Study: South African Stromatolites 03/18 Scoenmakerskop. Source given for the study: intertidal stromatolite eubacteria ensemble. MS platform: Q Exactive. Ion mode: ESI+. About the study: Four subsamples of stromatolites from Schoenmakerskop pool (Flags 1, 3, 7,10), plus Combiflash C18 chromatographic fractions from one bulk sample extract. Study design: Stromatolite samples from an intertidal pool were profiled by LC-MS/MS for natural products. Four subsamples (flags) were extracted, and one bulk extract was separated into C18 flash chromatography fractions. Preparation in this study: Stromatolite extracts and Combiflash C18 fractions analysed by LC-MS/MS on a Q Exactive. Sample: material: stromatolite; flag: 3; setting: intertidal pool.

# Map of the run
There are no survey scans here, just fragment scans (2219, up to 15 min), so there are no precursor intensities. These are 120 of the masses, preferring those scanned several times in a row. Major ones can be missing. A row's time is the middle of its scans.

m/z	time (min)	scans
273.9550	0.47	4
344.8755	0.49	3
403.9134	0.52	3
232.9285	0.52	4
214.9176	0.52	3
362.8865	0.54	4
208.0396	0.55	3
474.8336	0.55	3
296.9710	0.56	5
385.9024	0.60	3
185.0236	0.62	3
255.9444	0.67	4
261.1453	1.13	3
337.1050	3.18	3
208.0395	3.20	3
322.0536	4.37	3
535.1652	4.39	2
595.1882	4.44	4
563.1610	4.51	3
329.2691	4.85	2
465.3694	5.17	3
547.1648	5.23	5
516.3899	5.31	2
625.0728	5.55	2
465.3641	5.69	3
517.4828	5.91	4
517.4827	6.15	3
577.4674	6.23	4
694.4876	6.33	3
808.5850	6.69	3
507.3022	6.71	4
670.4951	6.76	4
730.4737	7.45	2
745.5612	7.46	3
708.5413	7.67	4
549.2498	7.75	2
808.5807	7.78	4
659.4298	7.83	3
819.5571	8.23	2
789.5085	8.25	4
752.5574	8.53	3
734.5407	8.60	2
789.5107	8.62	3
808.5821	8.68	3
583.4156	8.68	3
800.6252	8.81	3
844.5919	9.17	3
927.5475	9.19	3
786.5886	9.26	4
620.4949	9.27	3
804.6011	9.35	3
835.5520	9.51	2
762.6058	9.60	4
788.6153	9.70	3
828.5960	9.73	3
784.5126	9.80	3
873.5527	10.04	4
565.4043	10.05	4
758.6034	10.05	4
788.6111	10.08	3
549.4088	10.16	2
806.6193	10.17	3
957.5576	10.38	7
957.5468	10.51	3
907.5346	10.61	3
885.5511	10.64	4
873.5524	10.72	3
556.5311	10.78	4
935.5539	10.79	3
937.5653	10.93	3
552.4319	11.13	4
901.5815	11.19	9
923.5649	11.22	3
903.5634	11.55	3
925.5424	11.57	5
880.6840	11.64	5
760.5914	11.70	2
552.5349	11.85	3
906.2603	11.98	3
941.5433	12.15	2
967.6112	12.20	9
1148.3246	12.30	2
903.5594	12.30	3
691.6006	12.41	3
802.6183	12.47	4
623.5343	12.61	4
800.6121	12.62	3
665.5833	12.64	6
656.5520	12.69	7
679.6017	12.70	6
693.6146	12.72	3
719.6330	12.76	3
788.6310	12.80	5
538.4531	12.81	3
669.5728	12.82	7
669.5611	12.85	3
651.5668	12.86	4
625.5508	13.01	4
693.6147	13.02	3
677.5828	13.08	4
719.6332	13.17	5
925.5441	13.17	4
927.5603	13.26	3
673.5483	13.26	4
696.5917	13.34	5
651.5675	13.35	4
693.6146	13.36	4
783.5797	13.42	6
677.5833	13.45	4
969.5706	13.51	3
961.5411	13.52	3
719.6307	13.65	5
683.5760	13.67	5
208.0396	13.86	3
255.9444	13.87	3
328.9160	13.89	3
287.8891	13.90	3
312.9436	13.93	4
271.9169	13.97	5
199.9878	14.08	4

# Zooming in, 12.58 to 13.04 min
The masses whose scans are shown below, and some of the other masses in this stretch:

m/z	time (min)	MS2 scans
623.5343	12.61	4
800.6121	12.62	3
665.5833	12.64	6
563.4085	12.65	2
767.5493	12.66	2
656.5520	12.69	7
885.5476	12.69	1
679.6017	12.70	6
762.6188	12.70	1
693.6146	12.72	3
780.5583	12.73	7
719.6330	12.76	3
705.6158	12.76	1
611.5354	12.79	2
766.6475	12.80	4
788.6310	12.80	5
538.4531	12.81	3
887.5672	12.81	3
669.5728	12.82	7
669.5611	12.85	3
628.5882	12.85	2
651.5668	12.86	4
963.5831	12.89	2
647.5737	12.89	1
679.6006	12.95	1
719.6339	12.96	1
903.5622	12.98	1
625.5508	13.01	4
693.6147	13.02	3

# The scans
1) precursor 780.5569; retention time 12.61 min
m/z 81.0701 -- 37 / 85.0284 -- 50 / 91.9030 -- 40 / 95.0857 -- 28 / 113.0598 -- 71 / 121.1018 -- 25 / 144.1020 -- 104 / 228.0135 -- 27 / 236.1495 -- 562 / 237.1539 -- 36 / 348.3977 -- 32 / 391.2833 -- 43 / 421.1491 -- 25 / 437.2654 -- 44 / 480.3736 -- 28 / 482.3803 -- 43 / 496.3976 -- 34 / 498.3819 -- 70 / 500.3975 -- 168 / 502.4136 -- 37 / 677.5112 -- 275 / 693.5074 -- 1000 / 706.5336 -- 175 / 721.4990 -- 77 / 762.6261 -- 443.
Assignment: By mass alone: 113.0598 C6H9O2+, 85.0284 C4H5O2+. Formula: undetermined. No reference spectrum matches.

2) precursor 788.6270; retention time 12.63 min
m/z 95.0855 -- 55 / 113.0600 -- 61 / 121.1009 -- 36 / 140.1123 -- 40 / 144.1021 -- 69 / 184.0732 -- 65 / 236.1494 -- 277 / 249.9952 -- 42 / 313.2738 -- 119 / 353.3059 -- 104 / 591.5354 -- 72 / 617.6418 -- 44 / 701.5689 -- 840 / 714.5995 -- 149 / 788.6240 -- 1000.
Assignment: By mass alone: 144.1021 C7H14NO2+, 113.0600 C6H9O2+, 95.0855 C7H11+. Formula: undetermined. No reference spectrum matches.

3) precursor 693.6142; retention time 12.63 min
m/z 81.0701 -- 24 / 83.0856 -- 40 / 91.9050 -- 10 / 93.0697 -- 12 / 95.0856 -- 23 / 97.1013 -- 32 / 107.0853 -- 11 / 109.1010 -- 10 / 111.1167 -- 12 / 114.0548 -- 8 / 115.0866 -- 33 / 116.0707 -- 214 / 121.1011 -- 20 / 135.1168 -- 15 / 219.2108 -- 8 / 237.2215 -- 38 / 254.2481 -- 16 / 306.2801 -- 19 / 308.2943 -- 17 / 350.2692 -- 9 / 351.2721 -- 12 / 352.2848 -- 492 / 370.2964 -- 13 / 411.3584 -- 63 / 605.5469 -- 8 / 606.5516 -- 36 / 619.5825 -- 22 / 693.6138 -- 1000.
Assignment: Likely formula C42H80N2O5 ([M+H]+, ion C42H81N2O5+). Estimated probability 0.86. Class: Carboxylic acids and derivatives. This scan alone may not settle the call.
Chance of each structure for C42H80N2O5 [M+H]+: CCCCCCCCC=CCCCCCCCC(=O)OC(CCCCCCCCCC)CCCCCCCC(=O)NC(CCCN)C(=O)O, p=0.12; CCCCCCCCC=CCCCCCCCC(=O)OC(CCCCCCCCCCCCCCCC)CC(=O)NC(CCCN)C(=O)O (in silico), p=0.05; CCCCCCCCCCCCCCCC(CC(=O)NC(CCCN)C(=O)O)OC(=O)CCCCCCCCCC1CC1CCCCCC, p=0.04; something else, p=0.79
Peak assignments: 693.6138: C42H81N2O5+ precursor; 411.3584: C24H47N2O3+; 352.2848: C21H38NO3+; 237.2215: C16H29O+; 121.1011: C9H13+; 116.0707: C5H10NO2+; 115.0866: C5H11N2O+; 97.1013: C7H13+; 95.0856: C7H11+; 83.0856: C6H11+; 81.0701: C6H9+

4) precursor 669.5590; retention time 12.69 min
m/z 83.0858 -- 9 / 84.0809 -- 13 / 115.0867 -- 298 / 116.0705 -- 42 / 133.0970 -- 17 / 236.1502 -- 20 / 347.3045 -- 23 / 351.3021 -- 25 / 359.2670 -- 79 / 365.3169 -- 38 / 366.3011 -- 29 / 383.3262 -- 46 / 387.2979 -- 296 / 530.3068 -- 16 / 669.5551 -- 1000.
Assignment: By mass alone: 133.0970 C5H13N2O2+, 116.0705 C5H10NO2+, 115.0867 C5H11N2O+. Formula: undetermined. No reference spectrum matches.

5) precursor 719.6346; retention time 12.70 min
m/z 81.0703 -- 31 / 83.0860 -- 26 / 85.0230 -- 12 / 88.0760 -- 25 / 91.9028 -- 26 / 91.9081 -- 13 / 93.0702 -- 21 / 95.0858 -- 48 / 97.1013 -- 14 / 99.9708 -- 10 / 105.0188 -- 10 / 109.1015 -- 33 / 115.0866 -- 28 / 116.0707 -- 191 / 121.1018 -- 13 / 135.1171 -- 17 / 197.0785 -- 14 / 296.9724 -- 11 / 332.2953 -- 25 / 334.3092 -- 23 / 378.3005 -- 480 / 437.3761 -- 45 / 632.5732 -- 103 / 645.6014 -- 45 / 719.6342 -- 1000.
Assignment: Ion formula probably C44H83N2O5+. Estimated probability 0.52.
Peak assignments: 719.6342: C44H83N2O5+ precursor; 632.5732: C41H76O4+•; 437.3761: C26H49N2O3+; 378.3005: C23H40NO3+; 334.3092: C22H40NO+; 332.2953: C22H38NO+; 116.0707: C5H10NO2+; 115.0866: C5H11N2O+; 109.1015: C8H13+; 95.0858: C7H11+; 93.0702: C7H9+; 88.0760: C4H10NO+; 83.0860: C6H11+; 81.0703: C6H9+

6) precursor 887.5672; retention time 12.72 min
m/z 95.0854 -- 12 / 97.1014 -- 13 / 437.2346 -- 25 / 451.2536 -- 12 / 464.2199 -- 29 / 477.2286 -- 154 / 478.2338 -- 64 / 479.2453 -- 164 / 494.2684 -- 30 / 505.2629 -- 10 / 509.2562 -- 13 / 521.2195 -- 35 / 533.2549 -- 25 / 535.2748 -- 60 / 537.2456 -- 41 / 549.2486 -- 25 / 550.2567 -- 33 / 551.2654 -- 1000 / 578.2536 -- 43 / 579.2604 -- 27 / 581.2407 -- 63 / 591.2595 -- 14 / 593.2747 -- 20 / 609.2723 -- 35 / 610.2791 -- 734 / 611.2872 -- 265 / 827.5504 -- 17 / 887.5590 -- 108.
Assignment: Likely formula C55H74N4O6 ([M+H]+, ion C55H75N4O6+). Estimated probability 0.73. Class: Tetrapyrroles and derivatives.
Peak assignments: 887.5590: C55H75N4O6+ precursor; 611.2872: C35H39N4O6+; 610.2791: C35H38N4O6+•; 581.2407: C33H33N4O6+; 578.2536: C36H36NO6+; 551.2654: C33H35N4O4+

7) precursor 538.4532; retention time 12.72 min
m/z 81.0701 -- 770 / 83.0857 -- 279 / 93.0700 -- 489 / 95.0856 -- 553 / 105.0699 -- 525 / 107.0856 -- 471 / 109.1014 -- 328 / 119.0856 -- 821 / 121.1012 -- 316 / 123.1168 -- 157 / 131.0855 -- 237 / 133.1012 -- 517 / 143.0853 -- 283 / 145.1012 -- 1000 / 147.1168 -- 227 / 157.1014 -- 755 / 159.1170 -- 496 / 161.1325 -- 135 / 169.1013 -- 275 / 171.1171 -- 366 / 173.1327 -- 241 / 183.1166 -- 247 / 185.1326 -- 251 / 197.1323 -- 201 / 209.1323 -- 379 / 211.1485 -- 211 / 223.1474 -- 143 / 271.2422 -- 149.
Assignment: By mass alone: 173.1327 C13H17+, 171.1171 C13H15+, 169.1013 C13H13+, 161.1325 C12H17+, 159.1170 C12H15+, 157.1014 C12H13+, 147.1168 C11H15+, 145.1012 C11H13+, 143.0853 C11H11+, 133.1012 C10H13+, 131.0855 C10H11+, 123.1168 C9H15+, 121.1012 C9H13+, 119.0856 C9H11+, 109.1014 C8H13+, 107.0856 C8H11+, 105.0699 C8H9+, 95.0856 C7H11+, 93.0700 C7H9+, 83.0857 C6H11+, 81.0701 C6H9+. Formula: undetermined. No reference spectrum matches.

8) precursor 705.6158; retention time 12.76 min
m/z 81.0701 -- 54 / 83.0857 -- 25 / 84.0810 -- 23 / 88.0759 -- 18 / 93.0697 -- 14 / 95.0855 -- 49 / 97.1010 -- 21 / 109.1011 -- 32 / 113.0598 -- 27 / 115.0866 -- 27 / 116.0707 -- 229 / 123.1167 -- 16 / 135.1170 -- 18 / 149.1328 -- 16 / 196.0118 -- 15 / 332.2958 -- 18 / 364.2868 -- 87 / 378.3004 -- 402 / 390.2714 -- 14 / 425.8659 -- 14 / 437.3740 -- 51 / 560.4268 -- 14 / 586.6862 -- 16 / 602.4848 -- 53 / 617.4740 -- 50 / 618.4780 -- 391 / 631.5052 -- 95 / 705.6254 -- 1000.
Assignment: By mass alone: 116.0707 C5H10NO2+, 115.0866 C5H11N2O+, 109.1011 C8H13+, 97.1010 C7H13+, 95.0855 C7H11+, 84.0810 C5H10N+, 83.0857 C6H11+, 81.0701 C6H9+. Formula: undetermined. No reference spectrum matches.

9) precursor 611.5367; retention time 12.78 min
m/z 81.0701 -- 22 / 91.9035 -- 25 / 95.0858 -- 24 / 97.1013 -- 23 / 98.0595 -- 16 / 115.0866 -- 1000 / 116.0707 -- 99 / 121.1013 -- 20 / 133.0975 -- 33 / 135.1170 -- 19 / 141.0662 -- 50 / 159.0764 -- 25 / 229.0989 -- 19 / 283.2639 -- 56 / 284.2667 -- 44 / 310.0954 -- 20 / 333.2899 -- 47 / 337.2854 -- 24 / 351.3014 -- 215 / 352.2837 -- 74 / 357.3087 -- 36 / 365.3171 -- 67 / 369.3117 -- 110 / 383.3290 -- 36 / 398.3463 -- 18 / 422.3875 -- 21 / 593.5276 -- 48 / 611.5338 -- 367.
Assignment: Likely formula C36H70N2O5 ([M+H]+, ion C36H71N2O5+). Estimated probability 0.96. Class: Carboxylic acids and derivatives.
Chance of each structure for C36H70N2O5 [M+H]+: CCCCCCCCCCCCCC(CC(=O)NC(CCCN)C(=O)O)OC(=O)CCCCCCCCCCCC(C)C (in silico), p=0.08; CCCCCCCCCCCCCCC(=O)OC(CCCCCCCCCCCCC)CC(=O)NC(CCCN)C(=O)O (in silico), p=0.03; CC(C)CCCCCCCCCCCC(=O)OC(CCCCCCCCCCC(C)C)CC(=O)NC(CCCN)C(=O)O (in silico), p=0.03; something else, p=0.86
Peak assignments: 611.5338: C36H71N2O5+ precursor; 593.5276: C36H69N2O4+ loss of H2O; 369.3117: C21H41N2O3+; 365.3171: C22H41N2O2+; 352.2837: C21H38NO3+; 351.3014: C21H39N2O2+; 333.2899: C21H37N2O+; 283.2639: C18H35O2+; 141.0662: C6H9N2O2+; 116.0707: C5H10NO2+; 115.0866: C5H11N2O+

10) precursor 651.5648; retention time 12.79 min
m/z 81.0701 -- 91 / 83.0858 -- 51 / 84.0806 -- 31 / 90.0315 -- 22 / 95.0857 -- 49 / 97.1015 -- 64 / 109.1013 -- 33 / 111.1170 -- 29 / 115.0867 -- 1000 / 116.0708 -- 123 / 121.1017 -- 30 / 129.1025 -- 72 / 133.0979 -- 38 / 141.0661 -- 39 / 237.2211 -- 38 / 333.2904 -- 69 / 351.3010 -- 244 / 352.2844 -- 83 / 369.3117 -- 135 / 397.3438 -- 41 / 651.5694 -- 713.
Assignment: Likely formula C39H74N2O5 ([M+H]+, ion C39H75N2O5+). Estimated probability 0.97. Class: Carboxylic acids and derivatives.
Chance of each structure for C39H74N2O5 [M+H]+: CCCCCCCCC=CCCCCCCCC(=O)OC(CCCCCCCCCCCCC)CC(=O)NC(CCCN)C(=O)O (in silico), p=0.09; CCCCCCCCC=CCCCCCCCC(=O)OC(CCCCCCCC)CCCCCCC(=O)NC(CCCN)C(=O)O, p=0.07; something else, p=0.84
Peak assignments: 651.5694: C39H75N2O5+ precursor; 397.3438: C23H45N2O3+; 369.3117: C21H41N2O3+; 352.2844: C21H38NO3+; 351.3010: C21H39N2O2+; 333.2904: C21H37N2O+; 129.1025: C6H13N2O+; 116.0708: C5H10NO2+; 115.0867: C5H11N2O+; 97.1015: C7H13+; 95.0857: C7H11+; 83.0858: C6H11+; 81.0701: C6H9+

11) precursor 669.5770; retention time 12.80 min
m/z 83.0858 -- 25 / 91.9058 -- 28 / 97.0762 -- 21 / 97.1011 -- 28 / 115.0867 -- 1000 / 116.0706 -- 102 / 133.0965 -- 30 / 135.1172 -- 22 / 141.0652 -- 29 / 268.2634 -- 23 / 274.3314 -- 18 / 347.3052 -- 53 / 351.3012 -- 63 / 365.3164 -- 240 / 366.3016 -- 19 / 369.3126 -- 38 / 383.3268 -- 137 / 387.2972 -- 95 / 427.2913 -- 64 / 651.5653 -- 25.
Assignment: Likely formula C39H76N2O6 ([M+H]+, ion C39H77N2O6+). Estimated probability 0.95. Class: Carboxylic acids and derivatives.
Chance of each structure for C39H76N2O6 [M+H]+: CCCCCCCCCCCCCCCC(CC(=O)NC(CCCN)C(=O)O)OC(=O)CC(O)CCCCCCCCCCCCC (in silico), p=0.06; CC(C)CCCCCCCCCCCC(O)CC(=O)OC(CCCCCCCCCCCC(C)C)CC(=O)NC(CCCN)C(=O)O (in silico), p=0.04; something else, p=0.90
Peak assignments: 383.3268: C22H43N2O3+; 365.3164: C22H41N2O2+; 351.3012: C21H39N2O2+; 347.3052: C22H39N2O+; 116.0706: C5H10NO2+; 115.0867: C5H11N2O+

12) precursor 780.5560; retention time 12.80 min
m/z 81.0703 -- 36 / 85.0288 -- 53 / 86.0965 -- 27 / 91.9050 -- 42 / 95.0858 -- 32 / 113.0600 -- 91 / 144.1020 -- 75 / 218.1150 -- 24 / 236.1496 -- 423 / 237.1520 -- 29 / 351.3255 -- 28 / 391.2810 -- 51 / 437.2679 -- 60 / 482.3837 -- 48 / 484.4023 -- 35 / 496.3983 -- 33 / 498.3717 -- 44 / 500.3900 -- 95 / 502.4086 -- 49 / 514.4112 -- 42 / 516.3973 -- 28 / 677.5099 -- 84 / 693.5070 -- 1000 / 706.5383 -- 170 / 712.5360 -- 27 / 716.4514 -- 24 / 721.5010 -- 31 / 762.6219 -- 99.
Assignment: By mass alone: 113.0600 C6H9O2+, 85.0288 C4H5O2+. Formula: undetermined. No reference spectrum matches.

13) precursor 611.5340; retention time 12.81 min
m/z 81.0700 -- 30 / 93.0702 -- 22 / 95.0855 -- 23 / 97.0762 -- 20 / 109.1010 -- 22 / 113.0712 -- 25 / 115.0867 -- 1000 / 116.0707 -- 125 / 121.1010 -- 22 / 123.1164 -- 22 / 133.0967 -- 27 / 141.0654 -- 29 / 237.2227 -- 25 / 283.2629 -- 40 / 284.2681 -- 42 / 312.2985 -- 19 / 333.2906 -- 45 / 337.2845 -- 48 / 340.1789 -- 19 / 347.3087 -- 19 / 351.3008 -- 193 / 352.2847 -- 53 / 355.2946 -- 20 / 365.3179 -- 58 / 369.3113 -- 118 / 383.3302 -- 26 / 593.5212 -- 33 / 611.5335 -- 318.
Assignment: [M+H]+ of C36H70N2O5; a weak lead is 5-amino-2-(7-octadecanoyloxytridecanoylamino)pentanoic acid, CCCCCCCCCCCCCCCCCC(=O)OC(CCCCCC)CCCCCC(=O)NC(CCCN)C(=O)O or something close to it. Estimated probability 0.52. Class: Carboxylic acids and derivatives.
Peak assignments: 611.5335: C36H71N2O5+ precursor; 369.3113: C21H41N2O3+; 365.3179: C22H41N2O2+; 352.2847: C21H38NO3+; 351.3008: C21H39N2O2+; 337.2845: C20H37N2O2+; 333.2906: C21H37N2O+; 116.0707: C5H10NO2+; 115.0867: C5H11N2O+

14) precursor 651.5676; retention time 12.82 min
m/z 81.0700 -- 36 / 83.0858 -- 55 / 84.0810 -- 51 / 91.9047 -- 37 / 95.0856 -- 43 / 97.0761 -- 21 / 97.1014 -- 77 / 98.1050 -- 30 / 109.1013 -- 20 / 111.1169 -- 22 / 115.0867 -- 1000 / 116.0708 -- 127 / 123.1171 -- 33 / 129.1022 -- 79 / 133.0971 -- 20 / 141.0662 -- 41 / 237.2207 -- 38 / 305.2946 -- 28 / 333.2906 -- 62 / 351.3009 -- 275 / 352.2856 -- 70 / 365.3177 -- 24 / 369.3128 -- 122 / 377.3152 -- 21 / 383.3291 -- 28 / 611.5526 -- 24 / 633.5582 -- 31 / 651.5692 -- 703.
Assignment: Likely formula C39H74N2O5 ([M+H]+, ion C39H75N2O5+). Estimated probability 0.97. Class: Carboxylic acids and derivatives.
Chance of each structure for C39H74N2O5 [M+H]+: CCCCCCCCC=CCCCCCCCC(=O)OC(CCCCCCCCCCCCC)CC(=O)NC(CCCN)C(=O)O (in silico), p=0.09; CCCCCCCCC=CCCCCCCCC(=O)OC(CCCCCCCC)CCCCCCC(=O)NC(CCCN)C(=O)O, p=0.07; something else, p=0.84
Peak assignments: 651.5692: C39H75N2O5+ precursor; 369.3128: C21H41N2O3+; 352.2856: C21H38NO3+; 351.3009: C21H39N2O2+; 333.2906: C21H37N2O+; 141.0662: C6H9N2O2+; 129.1022: C6H13N2O+; 116.0708: C5H10NO2+; 115.0867: C5H11N2O+; 97.1014: C7H13+; 95.0856: C7H11+; 84.0810: C5H10N+; 83.0858: C6H11+

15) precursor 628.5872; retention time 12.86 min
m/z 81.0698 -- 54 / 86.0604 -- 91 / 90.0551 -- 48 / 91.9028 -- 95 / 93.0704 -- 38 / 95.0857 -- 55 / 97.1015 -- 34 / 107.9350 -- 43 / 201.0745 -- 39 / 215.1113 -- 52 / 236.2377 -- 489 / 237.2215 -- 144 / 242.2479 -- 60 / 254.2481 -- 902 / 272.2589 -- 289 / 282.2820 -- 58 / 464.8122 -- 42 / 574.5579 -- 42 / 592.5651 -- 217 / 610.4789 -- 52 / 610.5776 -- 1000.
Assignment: Likely formula C38H77NO5 ([M+H]+, ion C38H78NO5+). Estimated probability 0.97.
Peak assignments: 610.5776: C38H76NO4+ loss of H2O; 592.5651: C38H74NO3+ loss of 2 H2O; 574.5579: C38H72NO2+ loss of 3 H2O; 272.2589: C16H34NO2+; 254.2481: C16H32NO+; 242.2479: C15H32NO+; 237.2215: C16H29O+; 236.2377: C16H30N+; 95.0857: C7H11+; 90.0551: C3H8NO2+; 86.0604: C4H8NO+; 81.0698: C6H9+

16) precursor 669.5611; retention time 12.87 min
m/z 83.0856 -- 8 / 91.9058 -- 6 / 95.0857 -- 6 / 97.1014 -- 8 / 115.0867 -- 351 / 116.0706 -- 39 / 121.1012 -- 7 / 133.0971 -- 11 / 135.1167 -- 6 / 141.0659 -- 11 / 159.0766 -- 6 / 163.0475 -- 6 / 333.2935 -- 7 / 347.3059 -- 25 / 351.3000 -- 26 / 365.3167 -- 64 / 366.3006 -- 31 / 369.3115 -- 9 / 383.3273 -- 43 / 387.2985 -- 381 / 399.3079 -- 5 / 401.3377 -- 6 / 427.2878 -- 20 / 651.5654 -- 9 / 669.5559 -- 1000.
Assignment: By mass alone: 116.0706 C5H10NO2+, 115.0867 C5H11N2O+. Formula: undetermined. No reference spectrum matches.

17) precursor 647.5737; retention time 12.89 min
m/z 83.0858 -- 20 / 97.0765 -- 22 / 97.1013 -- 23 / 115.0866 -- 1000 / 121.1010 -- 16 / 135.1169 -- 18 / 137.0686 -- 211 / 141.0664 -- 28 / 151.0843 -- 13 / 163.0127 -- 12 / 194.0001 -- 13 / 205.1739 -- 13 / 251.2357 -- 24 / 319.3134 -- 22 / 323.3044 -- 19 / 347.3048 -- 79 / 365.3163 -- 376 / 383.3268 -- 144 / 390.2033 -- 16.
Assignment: Ion formula probably C40H75N2O4+. Estimated probability 0.58.
Peak assignments: 383.3268: C22H43N2O3+; 365.3163: C22H41N2O2+; 347.3048: C22H39N2O+; 115.0866: C5H11N2O+

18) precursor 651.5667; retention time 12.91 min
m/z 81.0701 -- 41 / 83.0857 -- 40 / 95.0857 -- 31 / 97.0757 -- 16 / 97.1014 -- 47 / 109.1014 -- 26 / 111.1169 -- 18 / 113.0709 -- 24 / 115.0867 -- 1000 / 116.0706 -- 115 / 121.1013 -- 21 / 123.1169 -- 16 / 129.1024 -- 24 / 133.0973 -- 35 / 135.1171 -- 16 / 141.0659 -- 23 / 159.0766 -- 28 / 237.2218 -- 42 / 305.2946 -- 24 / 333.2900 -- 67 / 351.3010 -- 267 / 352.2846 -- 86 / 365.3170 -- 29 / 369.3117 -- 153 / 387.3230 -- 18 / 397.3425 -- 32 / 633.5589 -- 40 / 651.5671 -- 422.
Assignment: Likely formula C39H74N2O5 ([M+H]+, ion C39H75N2O5+). Estimated probability 0.98. Class: Carboxylic acids and derivatives.
Chance of each structure for C39H74N2O5 [M+H]+: CCCCCCCCC=CCCCCCCCC(=O)OC(CCCCCCCCCCCCC)CC(=O)NC(CCCN)C(=O)O (in silico), p=0.09; CCCCCCCCC=CCCCCCCCC(=O)OC(CCCCCCCC)CCCCCCC(=O)NC(CCCN)C(=O)O, p=0.07; something else, p=0.84
Peak assignments: 651.5671: C39H75N2O5+ precursor; 633.5589: C39H73N2O4+ loss of H2O; 369.3117: C21H41N2O3+; 352.2846: C21H38NO3+; 351.3010: C21H39N2O2+; 333.2900: C21H37N2O+; 237.2218: C16H29O+; 116.0706: C5H10NO2+; 115.0867: C5H11N2O+; 97.1014: C7H13+; 83.0857: C6H11+; 81.0701: C6H9+

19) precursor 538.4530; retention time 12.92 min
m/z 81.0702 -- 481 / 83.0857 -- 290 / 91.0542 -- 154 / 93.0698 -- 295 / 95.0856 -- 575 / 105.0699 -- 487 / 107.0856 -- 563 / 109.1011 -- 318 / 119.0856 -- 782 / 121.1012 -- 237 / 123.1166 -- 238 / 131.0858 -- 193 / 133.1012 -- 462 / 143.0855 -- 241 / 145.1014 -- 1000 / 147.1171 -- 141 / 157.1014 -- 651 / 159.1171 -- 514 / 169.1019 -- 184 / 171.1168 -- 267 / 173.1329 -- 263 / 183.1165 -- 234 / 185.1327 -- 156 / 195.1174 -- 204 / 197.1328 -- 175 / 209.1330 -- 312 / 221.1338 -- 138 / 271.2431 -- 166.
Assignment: By mass alone: 173.1329 C13H17+, 171.1168 C13H15+, 169.1019 C13H13+, 159.1171 C12H15+, 157.1014 C12H13+, 147.1171 C11H15+, 145.1014 C11H13+, 143.0855 C11H11+, 133.1012 C10H13+, 131.0858 C10H11+, 123.1166 C9H15+, 121.1012 C9H13+, 119.0856 C9H11+, 109.1011 C8H13+, 107.0856 C8H11+, 105.0699 C8H9+, 95.0856 C7H11+, 93.0698 C7H9+, 91.0542 C7H7+, 83.0857 C6H11+, 81.0702 C6H9+. Formula: undetermined. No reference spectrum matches.

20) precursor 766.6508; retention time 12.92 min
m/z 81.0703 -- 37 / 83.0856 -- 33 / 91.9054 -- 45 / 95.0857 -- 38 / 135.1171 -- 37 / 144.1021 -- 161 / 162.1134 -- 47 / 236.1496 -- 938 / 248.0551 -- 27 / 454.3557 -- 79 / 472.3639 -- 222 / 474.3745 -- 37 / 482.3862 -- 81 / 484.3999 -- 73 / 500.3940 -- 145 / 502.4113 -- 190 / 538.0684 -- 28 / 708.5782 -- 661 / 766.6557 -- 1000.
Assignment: By mass alone: 162.1134 C7H16NO3+, 144.1021 C7H14NO2+. Formula: undetermined. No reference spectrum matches.

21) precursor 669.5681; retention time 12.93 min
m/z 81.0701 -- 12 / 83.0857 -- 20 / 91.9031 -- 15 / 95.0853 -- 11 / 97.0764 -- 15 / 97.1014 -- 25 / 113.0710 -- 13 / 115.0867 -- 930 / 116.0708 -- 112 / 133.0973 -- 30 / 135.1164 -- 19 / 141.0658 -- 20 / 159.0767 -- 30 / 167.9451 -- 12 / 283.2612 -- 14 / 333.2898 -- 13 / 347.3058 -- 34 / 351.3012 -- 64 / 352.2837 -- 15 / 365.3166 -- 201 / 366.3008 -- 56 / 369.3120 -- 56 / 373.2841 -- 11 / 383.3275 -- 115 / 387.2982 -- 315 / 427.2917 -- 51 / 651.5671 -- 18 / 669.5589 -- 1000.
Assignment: By mass alone: 116.0708 C5H10NO2+, 115.0867 C5H11N2O+. Formula: undetermined. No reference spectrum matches.

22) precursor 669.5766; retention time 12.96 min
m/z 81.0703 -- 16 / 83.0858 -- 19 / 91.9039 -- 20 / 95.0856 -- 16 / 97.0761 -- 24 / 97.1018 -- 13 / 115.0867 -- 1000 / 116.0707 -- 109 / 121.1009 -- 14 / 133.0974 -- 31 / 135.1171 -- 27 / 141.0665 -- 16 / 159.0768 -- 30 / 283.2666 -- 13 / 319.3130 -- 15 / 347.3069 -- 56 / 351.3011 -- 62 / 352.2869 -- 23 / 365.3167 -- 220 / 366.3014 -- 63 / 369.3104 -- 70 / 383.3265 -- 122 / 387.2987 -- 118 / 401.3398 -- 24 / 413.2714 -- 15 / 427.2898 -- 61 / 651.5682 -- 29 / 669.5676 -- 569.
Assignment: Ranked ion formulas (unconfirmed): C39H77N2O6+ 0.70. If right, neutral C39H76N2O6, [M+H]+. Under C39H77N2O6+: assigned ions: 383.3265 C22H43N2O3+, 369.3104 C21H41N2O3+, 366.3014 C22H40NO3+, 365.3167 C22H41N2O2+, 351.3011 C21H39N2O2+, 347.3069 C22H39N2O+, 116.0707 C5H10NO2+, 115.0867 C5H11N2O+. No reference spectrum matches.

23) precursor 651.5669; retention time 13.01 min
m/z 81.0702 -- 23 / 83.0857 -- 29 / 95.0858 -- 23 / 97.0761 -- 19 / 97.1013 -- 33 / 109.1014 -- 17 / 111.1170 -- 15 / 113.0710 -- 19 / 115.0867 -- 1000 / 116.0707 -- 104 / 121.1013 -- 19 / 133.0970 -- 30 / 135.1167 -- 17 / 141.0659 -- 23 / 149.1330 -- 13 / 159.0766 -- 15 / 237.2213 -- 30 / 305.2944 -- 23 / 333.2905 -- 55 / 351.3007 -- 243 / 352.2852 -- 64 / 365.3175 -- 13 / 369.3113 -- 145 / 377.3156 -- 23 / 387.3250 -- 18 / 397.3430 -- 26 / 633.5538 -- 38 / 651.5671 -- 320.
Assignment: Likely formula C39H74N2O5 ([M+H]+, ion C39H75N2O5+). Estimated probability 0.99. Class: Carboxylic acids and derivatives.
Chance of each structure for C39H74N2O5 [M+H]+: CCCCCCCCC=CCCCCCCCC(=O)OC(CCCCCCCCCCCCC)CC(=O)NC(CCCN)C(=O)O (in silico), p=0.09; CCCCCCCCC=CCCCCCCCC(=O)OC(CCCCCCCC)CCCCCCC(=O)NC(CCCN)C(=O)O, p=0.07; something else, p=0.84
Peak assignments: 651.5671: C39H75N2O5+ precursor; 369.3113: C21H41N2O3+; 352.2852: C21H38NO3+; 351.3007: C21H39N2O2+; 333.2905: C21H37N2O+; 116.0707: C5H10NO2+; 115.0867: C5H11N2O+

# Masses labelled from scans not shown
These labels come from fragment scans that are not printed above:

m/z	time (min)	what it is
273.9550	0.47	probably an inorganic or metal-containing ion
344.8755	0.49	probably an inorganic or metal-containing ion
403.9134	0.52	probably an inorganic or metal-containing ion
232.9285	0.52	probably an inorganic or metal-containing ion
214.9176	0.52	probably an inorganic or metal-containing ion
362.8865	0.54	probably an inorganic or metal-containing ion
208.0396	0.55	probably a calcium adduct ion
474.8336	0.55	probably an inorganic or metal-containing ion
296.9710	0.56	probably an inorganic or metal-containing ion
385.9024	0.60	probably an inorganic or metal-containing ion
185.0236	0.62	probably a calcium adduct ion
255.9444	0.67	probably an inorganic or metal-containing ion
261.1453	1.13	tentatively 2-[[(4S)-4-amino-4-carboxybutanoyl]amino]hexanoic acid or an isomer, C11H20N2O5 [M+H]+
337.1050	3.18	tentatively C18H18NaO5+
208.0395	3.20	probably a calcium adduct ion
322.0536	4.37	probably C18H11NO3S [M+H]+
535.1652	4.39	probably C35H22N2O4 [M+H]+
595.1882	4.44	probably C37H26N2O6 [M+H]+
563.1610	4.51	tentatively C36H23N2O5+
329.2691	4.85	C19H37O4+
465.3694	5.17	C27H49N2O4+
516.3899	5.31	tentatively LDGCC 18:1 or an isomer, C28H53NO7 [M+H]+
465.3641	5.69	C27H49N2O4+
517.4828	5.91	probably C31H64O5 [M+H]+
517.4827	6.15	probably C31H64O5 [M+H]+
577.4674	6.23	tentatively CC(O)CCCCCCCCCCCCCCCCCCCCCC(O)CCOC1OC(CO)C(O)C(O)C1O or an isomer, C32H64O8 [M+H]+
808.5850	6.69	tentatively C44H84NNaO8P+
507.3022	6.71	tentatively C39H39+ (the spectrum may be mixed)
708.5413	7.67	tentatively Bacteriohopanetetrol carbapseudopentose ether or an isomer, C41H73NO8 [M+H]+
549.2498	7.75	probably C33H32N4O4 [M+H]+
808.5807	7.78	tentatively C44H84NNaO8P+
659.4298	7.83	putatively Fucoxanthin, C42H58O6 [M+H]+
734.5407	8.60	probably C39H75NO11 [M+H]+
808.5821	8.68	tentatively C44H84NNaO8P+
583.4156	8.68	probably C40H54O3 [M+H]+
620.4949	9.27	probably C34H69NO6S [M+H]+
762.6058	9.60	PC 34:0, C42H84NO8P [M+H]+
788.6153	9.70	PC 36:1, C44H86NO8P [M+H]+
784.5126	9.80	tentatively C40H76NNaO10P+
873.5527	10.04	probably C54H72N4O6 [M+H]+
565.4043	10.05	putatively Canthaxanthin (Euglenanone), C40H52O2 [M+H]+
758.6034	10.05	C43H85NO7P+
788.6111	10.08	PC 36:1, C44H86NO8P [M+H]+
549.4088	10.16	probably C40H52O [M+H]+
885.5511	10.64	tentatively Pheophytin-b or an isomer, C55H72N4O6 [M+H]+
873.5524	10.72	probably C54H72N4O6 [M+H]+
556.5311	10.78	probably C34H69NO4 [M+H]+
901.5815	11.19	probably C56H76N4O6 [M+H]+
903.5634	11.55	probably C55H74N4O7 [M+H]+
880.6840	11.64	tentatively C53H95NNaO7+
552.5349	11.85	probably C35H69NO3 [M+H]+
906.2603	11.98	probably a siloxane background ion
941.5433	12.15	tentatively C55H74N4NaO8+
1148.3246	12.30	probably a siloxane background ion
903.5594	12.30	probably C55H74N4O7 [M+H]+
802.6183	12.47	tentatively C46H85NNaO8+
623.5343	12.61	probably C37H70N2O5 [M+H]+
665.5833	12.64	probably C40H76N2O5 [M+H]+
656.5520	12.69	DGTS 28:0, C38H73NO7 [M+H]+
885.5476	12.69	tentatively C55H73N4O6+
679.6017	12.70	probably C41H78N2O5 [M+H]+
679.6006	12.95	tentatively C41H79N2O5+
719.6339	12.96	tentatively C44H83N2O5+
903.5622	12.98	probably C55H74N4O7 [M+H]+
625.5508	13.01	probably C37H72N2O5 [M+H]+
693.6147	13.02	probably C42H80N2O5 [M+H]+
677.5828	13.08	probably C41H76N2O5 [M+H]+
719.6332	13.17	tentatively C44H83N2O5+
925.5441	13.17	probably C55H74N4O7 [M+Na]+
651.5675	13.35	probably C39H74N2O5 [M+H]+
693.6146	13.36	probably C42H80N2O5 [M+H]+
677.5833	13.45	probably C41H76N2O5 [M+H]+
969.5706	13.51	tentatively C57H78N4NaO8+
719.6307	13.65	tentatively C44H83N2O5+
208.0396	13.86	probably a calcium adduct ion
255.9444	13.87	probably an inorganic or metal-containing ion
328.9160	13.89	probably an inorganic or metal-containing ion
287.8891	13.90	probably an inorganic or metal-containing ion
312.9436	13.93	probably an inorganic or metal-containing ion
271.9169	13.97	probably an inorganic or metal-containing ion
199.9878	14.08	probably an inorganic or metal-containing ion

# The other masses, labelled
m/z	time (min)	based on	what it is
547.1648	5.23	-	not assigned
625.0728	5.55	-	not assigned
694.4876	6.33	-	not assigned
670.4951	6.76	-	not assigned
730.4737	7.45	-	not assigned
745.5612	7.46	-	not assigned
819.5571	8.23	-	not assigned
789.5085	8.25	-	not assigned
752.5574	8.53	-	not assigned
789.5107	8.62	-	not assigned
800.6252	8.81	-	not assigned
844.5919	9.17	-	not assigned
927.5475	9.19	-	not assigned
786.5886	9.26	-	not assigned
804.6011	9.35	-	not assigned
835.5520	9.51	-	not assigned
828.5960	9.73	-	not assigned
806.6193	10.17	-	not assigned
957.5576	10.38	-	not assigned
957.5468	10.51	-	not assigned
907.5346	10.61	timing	probably [M+Na]+ of the molecule that gives 885.5511 (tentatively Pheophytin-b or an isomer)
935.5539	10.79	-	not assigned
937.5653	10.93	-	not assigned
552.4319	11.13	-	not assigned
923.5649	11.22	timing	probably [M+Na]+ of the molecule that gives 901.5815 (C56H76N4O6)
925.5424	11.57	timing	probably [M+Na]+ of the molecule that gives 903.5634 (C55H74N4O7)
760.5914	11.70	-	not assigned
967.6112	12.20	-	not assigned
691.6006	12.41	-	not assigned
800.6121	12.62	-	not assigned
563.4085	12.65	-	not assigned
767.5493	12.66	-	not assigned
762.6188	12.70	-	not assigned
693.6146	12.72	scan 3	probably C42H80N2O5 [M+H]+
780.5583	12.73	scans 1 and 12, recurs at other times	not assigned (perhaps background, or a peak's tail)
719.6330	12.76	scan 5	tentatively C44H83N2O5+
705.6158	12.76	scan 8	not assigned
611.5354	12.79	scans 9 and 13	tentatively 5-amino-2-(7-octadecanoyloxytridecanoylamino)pentanoic acid or an isomer, C36H70N2O5 [M+H]+
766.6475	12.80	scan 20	not assigned
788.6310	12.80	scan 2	not assigned
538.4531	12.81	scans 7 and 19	not assigned
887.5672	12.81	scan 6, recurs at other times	probably C55H74N4O6 [M+H]+ (perhaps background, or a peak's tail)
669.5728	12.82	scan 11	probably C39H76N2O6 [M+H]+
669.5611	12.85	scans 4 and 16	not assigned
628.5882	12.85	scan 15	probably C38H77NO5 [M+H]+
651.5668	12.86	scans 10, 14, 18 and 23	probably C39H74N2O5 [M+H]+
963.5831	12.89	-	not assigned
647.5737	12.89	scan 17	tentatively C40H75N2O4+
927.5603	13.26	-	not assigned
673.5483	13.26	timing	probably [M+Na]+ of the molecule that gives 651.5675 (C39H74N2O5)
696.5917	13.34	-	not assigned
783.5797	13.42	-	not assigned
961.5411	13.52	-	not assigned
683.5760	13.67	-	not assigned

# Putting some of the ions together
- At 10.64 min, 2 masses probably come from one molecule, tentatively Pheophytin-b or an isomer (C55H72N4O6): 885.5511 [M+H]+ and 907.5346 [M+Na]+.
- At 11.19 min, 2 masses probably come from one molecule, C56H76N4O6: 901.5815 [M+H]+ and 923.5649 [M+Na]+.
- At 11.55 min, 2 masses probably come from one molecule, C55H74N4O7: 903.5634 [M+H]+ and 925.5424 [M+Na]+.
- At 13.35 min, 2 masses probably come from one molecule, C39H74N2O5: 651.5675 [M+H]+ and 673.5483 [M+Na]+.